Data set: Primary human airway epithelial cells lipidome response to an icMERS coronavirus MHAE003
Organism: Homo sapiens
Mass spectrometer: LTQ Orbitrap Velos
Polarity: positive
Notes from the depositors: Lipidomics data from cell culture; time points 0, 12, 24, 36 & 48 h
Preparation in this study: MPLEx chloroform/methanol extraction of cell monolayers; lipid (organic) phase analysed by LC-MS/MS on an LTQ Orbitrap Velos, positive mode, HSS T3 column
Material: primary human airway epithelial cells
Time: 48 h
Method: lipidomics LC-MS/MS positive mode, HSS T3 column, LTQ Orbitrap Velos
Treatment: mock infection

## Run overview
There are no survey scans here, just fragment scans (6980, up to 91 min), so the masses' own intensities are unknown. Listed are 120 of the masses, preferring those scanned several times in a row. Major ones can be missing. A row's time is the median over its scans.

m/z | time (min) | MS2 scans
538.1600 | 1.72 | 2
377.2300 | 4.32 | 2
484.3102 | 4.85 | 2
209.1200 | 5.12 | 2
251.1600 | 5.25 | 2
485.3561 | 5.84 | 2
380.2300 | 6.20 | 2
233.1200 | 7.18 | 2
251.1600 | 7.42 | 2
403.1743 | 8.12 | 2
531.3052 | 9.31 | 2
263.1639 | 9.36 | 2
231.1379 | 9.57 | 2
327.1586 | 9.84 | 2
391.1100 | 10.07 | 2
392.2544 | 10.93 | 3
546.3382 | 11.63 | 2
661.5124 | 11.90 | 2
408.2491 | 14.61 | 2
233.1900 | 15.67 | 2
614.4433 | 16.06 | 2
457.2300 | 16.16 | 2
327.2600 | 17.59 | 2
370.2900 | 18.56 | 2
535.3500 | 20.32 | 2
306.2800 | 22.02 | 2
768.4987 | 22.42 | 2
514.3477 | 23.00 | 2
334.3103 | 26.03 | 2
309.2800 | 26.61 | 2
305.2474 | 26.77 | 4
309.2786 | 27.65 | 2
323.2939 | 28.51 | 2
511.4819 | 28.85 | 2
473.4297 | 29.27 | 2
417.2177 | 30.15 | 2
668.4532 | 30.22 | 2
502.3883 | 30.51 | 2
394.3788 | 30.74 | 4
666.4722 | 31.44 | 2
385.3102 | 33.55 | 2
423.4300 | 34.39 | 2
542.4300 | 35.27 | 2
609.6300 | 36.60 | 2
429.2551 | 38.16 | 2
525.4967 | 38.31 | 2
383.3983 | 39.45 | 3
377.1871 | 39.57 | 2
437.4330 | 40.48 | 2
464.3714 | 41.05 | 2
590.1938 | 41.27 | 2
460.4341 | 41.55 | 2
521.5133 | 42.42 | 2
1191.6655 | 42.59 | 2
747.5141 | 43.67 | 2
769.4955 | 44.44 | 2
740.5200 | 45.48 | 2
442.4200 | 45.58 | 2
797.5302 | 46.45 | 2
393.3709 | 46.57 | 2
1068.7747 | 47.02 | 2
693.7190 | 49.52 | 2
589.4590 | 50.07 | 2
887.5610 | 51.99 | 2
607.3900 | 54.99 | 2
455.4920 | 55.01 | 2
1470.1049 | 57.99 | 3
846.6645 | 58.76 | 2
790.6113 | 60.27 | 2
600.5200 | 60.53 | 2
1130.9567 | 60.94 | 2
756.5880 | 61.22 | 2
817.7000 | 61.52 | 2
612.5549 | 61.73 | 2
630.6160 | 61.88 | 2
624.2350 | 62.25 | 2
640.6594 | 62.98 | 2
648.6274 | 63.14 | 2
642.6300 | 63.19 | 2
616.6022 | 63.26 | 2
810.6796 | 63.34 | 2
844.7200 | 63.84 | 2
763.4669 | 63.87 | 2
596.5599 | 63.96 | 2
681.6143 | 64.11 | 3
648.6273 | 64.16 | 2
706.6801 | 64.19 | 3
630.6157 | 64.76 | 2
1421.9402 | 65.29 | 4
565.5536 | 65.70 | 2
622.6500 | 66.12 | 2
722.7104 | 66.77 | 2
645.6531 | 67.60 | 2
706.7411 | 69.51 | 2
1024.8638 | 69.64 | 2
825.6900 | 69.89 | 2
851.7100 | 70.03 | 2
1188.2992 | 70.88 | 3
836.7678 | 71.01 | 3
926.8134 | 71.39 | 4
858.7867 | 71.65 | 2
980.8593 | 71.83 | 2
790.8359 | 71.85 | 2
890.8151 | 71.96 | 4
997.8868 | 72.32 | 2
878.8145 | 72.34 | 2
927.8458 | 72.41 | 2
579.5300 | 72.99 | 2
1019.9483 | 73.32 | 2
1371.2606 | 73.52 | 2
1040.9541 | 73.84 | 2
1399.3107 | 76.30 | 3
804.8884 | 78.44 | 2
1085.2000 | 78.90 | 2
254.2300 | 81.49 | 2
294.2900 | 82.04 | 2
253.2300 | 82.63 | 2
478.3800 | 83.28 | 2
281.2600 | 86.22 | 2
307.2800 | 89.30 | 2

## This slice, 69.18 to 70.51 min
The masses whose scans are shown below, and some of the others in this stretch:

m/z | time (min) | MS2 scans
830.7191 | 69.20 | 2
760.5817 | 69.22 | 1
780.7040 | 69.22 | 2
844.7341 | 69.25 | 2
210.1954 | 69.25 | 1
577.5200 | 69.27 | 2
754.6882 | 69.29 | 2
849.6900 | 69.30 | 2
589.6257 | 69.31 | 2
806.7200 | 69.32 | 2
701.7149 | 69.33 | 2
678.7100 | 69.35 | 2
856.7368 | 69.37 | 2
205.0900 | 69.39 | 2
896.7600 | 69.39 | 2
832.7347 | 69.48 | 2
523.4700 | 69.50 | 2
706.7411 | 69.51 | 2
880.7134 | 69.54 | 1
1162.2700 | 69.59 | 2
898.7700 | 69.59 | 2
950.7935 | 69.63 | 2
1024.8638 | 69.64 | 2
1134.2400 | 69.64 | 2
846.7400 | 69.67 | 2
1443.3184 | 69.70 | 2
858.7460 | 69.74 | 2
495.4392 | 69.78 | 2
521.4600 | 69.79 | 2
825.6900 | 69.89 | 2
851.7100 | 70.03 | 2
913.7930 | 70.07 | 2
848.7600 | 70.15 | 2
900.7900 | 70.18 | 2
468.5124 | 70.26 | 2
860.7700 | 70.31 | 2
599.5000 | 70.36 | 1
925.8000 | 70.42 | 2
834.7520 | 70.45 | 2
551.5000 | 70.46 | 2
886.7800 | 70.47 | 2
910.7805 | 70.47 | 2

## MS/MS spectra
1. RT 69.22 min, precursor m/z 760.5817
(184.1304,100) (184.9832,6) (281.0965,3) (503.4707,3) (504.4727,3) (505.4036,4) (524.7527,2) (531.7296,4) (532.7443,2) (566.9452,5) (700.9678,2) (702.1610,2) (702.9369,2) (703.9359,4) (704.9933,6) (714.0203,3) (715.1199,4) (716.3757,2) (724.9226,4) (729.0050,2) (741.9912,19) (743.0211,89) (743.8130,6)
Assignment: The ion is C42H83NO8P+. This scan alone may not settle the call. Much of the strong signal is not assigned to this ion.

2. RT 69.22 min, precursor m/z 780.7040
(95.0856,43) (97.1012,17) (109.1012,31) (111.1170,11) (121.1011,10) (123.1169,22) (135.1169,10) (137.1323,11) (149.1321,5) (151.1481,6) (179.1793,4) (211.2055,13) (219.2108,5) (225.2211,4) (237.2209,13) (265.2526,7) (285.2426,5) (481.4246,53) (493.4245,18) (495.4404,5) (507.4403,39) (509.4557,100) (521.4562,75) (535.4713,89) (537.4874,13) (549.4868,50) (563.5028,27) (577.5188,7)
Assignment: triacylglycerol; TG 45:1; C48H90O6; [M+NH4]+.
Assigned peaks:
577.5188: C37H69O4+
563.5028: C36H67O4+
549.4868: C35H65O4+
537.4874: C34H65O4+
535.4713: C34H63O4+
521.4562: C33H61O4+
509.4557: C32H61O4+
507.4403: C32H59O4+
495.4404: C31H59O4+
493.4245: C31H57O4+
481.4246: C30H57O4+
285.2426: C17H33O3+
265.2526: C18H33O+
237.2209: C16H29O+
225.2211: C15H29O+
219.2108: C16H27+
211.2055: C14H27O+
179.1793: C13H23+
151.1481: C11H19+
149.1321: C11H17+
137.1323: C10H17+
135.1169: C10H15+
123.1169: C9H15+
121.1011: C9H13+
111.1170: C8H15+
109.1012: C8H13+
97.1012: C7H13+
95.0856: C7H11+

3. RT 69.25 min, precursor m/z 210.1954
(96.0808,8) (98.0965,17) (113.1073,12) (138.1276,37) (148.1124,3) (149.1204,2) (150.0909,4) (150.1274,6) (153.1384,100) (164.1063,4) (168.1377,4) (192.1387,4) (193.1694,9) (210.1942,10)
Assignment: C12H24N3+; most likely C12H23N3 as [M+H]+. No structure assigned.
Assigned peaks:
210.1942: C12H24N3+ precursor
193.1694: C12H21N2+
153.1384: C9H17N2+
150.1274: C10H16N+
138.1276: C9H16N+
113.1073: C6H13N2+
98.0965: C6H12N+
96.0808: C6H10N+

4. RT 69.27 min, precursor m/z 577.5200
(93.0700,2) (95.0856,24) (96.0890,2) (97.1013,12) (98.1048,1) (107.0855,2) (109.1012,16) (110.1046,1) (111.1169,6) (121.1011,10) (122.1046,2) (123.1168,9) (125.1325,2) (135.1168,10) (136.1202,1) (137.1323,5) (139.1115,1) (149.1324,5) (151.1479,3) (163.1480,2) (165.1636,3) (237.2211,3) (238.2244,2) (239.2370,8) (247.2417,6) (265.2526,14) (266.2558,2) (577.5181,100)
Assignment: The ion is C37H69O4+. Likely class: Glycerolipids.
Assigned peaks:
577.5181: C37H69O4+ precursor
265.2526: C18H33O+
247.2417: C18H31+
239.2370: C16H31O+
237.2211: C16H29O+
165.1636: C12H21+
163.1480: C12H19+
151.1479: C11H19+
149.1324: C11H17+
139.1115: C9H15O+
137.1323: C10H17+
135.1168: C10H15+
125.1325: C9H17+
123.1168: C9H15+
121.1011: C9H13+
111.1169: C8H15+
109.1012: C8H13+
107.0855: C8H11+
97.1013: C7H13+
95.0856: C7H11+
93.0700: C7H9+

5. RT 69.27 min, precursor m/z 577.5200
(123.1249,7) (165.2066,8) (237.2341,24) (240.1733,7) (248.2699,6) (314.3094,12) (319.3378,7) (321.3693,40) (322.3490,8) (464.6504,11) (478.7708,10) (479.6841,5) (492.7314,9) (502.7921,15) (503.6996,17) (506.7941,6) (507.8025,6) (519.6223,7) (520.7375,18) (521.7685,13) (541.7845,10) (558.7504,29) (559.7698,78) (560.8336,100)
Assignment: The ion is C37H69O4+. This scan alone may not settle the call.

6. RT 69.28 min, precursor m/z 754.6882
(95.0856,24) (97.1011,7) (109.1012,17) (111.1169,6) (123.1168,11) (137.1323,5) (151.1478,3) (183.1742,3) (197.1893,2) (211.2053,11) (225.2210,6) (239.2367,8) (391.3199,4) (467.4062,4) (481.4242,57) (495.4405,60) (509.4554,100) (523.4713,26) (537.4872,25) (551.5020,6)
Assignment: [M+NH4]+ of TG 43:0, C46H88O6 (rule-based lipid annotation).
Assigned peaks:
551.5020: C35H67O4+
537.4872: C34H65O4+
523.4713: C33H63O4+
509.4554: C32H61O4+
495.4405: C31H59O4+
481.4242: C30H57O4+
239.2367: C16H31O+
225.2210: C15H29O+
211.2053: C14H27O+
137.1323: C10H17+
123.1168: C9H15+
111.1169: C8H15+
109.1012: C8H13+
97.1011: C7H13+
95.0856: C7H11+

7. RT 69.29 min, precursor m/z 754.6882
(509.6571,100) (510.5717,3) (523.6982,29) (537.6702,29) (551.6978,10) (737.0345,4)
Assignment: The ion is C46H92NO6+. This scan alone may not settle the call.

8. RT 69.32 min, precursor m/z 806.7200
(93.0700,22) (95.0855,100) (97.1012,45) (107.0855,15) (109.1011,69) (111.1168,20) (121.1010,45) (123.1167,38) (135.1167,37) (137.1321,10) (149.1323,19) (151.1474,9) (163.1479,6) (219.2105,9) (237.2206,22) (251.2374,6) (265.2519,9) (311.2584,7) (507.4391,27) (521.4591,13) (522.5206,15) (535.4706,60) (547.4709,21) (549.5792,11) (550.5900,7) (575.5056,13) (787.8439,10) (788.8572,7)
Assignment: triacylglycerol; TG 47:2; C50H92O6; [M+NH4]+.
Assigned peaks:
575.5056: C37H67O4+
550.5900: C37H76NO+
547.4709: C35H63O4+
535.4706: C34H63O4+
522.5206: C34H68NO2+
521.4591: C33H61O4+
507.4391: C32H59O4+
311.2584: C19H35O3+
265.2519: C18H33O+
251.2374: C17H31O+
237.2206: C16H29O+
219.2105: C16H27+
163.1479: C12H19+
151.1474: C11H19+
149.1323: C11H17+
137.1321: C10H17+
135.1167: C10H15+
123.1167: C9H15+
121.1010: C9H13+
111.1168: C8H15+
109.1011: C8H13+
107.0855: C8H11+
97.1012: C7H13+
95.0855: C7H11+
93.0700: C7H9+

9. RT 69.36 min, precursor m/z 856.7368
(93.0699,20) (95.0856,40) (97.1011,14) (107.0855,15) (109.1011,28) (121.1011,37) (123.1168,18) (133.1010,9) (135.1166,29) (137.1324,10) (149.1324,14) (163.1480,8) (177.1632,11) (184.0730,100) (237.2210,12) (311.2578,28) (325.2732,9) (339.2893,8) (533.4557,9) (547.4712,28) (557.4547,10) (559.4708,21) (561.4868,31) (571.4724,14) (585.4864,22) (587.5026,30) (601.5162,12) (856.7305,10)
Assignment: triacylglycerol; TG 51:5; C54H94O6; [M+NH4]+.
Assigned peaks:
856.7305: C54H98NO6+ precursor
601.5162: C39H69O4+
587.5026: C38H67O4+
585.4864: C38H65O4+
571.4724: C37H63O4+
561.4868: C36H65O4+
559.4708: C36H63O4+
557.4547: C36H61O4+
547.4712: C35H63O4+
533.4557: C34H61O4+
339.2893: C21H39O3+
325.2732: C20H37O3+
311.2578: C19H35O3+
237.2210: C16H29O+
177.1632: C13H21+
163.1480: C12H19+
149.1324: C11H17+
137.1324: C10H17+
135.1166: C10H15+
133.1010: C10H13+
123.1168: C9H15+
121.1011: C9H13+
109.1011: C8H13+
107.0855: C8H11+
97.1011: C7H13+
95.0856: C7H11+
93.0699: C7H9+

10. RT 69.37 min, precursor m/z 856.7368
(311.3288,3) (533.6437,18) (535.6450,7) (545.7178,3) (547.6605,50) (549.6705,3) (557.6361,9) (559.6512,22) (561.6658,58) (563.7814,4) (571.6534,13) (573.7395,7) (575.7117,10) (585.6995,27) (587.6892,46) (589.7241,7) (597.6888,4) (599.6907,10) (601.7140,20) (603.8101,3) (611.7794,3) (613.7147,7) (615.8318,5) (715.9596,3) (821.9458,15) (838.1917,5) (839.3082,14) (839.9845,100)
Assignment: Best ion formula, uncertain: C54H98NO6+.

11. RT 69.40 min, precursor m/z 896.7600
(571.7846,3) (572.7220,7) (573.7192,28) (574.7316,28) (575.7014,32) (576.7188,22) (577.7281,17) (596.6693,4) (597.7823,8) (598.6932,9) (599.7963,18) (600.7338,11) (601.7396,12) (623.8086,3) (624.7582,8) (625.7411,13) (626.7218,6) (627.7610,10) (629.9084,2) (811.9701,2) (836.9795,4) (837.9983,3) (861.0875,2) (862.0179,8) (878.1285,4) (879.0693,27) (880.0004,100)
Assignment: Best ion formula, uncertain: C57H102NO6+. This scan alone may not settle the call.

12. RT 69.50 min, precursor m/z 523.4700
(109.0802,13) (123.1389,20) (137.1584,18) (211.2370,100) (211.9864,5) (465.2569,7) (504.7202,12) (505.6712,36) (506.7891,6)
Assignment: The ion is C33H63O4+. This scan alone may not settle the call.

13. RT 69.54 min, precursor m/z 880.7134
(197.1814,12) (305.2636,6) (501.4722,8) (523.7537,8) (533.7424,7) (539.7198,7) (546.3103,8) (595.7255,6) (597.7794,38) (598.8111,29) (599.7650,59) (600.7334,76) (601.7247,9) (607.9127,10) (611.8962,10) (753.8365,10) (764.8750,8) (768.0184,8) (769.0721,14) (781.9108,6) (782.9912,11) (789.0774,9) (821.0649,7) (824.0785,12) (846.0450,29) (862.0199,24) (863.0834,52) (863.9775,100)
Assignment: Best ion formula, uncertain: C52H99NO7P+. Much of the strong signal is not assigned to this ion.

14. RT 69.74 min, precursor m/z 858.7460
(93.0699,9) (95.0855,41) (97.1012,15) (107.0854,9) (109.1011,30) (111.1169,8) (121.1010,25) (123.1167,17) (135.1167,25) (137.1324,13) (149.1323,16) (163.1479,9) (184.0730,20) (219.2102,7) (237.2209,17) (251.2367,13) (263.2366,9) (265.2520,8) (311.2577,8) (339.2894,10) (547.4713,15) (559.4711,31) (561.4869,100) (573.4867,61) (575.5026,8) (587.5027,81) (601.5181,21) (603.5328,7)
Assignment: C54H96O6, [M+NH4]+: TG 51:4 or an isomer (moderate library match). Only the total of carbons and double bonds is known. Compound class: triacylglycerol.
Assigned peaks:
587.5027: C38H67O4+
575.5026: C37H67O4+
573.4867: C37H65O4+
561.4869: C36H65O4+
559.4711: C36H63O4+
547.4713: C35H63O4+
311.2577: C19H35O3+
263.2366: C18H31O+
251.2367: C17H31O+
237.2209: C16H29O+
219.2102: C16H27+
163.1479: C12H19+
149.1323: C11H17+
137.1324: C10H17+
135.1167: C10H15+
123.1167: C9H15+
121.1010: C9H13+
109.1011: C8H13+
97.1012: C7H13+
95.0855: C7H11+
93.0699: C7H9+

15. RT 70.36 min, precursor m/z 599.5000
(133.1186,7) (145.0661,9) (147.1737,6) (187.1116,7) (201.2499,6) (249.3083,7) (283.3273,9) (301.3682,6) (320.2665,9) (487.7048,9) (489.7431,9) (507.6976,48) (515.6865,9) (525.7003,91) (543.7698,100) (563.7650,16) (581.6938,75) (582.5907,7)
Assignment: The ion is C37H68NaO4+. Another ion of the same compound would help confirm this.

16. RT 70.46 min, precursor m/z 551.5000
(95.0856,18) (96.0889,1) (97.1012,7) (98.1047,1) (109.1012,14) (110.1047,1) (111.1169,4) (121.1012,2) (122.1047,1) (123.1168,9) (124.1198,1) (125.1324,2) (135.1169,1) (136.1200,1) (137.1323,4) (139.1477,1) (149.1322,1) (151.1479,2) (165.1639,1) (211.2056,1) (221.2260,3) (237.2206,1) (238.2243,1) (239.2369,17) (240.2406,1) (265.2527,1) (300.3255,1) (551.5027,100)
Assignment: The ion is C35H67O4+. Likely class: Glycerolipids.
Assigned peaks:
551.5027: C35H67O4+ precursor
239.2369: C16H31O+
237.2206: C16H29O+
221.2260: C16H29+
211.2056: C14H27O+
165.1639: C12H21+
151.1479: C11H19+
149.1322: C11H17+
137.1323: C10H17+
135.1169: C10H15+
125.1324: C9H17+
123.1168: C9H15+
121.1012: C9H13+
111.1169: C8H15+
109.1012: C8H13+
97.1012: C7H13+
95.0856: C7H11+

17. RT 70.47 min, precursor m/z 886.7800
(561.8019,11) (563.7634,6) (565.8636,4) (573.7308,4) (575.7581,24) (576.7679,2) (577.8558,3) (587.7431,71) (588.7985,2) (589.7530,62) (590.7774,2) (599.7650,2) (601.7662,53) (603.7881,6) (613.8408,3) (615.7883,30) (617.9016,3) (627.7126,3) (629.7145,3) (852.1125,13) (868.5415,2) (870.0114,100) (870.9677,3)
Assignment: The ion is C56H104NO6+. This scan alone may not settle the call.

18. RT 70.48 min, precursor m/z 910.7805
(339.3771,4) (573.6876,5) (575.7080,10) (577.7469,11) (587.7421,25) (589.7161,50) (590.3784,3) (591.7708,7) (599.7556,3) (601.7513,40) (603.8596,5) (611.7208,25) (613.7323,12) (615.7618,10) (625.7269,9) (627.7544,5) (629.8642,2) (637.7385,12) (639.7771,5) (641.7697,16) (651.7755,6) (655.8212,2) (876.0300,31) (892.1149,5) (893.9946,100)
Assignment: Best ion formula, uncertain: C58H104NO6+. This scan alone may not settle the call.

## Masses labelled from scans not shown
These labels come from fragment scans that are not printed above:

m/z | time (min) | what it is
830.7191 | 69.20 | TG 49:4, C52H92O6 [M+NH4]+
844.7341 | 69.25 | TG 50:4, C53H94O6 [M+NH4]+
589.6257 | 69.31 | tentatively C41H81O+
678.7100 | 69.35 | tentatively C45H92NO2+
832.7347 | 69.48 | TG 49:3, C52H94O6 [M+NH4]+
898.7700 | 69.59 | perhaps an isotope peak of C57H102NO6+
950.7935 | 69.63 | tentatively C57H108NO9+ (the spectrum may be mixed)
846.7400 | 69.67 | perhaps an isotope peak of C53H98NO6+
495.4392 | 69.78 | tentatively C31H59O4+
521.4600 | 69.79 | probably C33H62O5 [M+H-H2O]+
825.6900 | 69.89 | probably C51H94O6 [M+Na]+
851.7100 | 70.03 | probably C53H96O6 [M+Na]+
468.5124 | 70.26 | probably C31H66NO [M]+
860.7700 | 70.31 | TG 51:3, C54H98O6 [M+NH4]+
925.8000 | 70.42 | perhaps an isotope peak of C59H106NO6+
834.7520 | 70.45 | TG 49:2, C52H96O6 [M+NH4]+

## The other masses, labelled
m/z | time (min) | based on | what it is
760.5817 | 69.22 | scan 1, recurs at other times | probably C42H83NO8P+ (the spectrum may be mixed) (perhaps background, or a peak's tail)
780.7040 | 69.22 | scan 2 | TG 45:1, C48H90O6 [M+NH4]+
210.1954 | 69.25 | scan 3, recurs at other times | probably C12H23N3 [M+H]+ (perhaps background, or a peak's tail)
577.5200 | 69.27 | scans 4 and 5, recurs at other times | C37H69O4+ (perhaps background, or a peak's tail)
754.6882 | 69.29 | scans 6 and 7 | TG 43:0, C46H88O6 [M+NH4]+
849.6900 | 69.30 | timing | probably [M+Na]+ of the molecule that gives 844.7341 (TG 50:4)
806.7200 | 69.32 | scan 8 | TG 47:2, C50H92O6 [M+NH4]+
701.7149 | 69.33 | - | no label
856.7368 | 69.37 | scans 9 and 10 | TG 51:5, C54H94O6 [M+NH4]+
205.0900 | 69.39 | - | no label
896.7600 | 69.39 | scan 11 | tentatively C57H102NO6+
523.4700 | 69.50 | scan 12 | probably C33H63O4+
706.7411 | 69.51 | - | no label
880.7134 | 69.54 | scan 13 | tentatively C52H99NO7P+ (the spectrum may be mixed)
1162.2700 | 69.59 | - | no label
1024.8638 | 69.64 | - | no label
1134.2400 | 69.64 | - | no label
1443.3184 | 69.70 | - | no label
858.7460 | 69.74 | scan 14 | tentatively TG 51:4 or an isomer, C54H96O6 [M+NH4]+
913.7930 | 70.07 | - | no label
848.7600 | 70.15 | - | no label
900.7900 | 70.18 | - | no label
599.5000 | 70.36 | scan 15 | probably C37H68NaO4+
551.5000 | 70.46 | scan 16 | C35H67O4+
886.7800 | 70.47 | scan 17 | probably C56H104NO6+
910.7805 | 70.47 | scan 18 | tentatively C58H104NO6+

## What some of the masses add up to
- At 69.25 min, 2 masses probably come from one molecule, TG 50:4 (C53H94O6): 844.7341 [M+NH4]+ and 849.6900 [M+Na]+.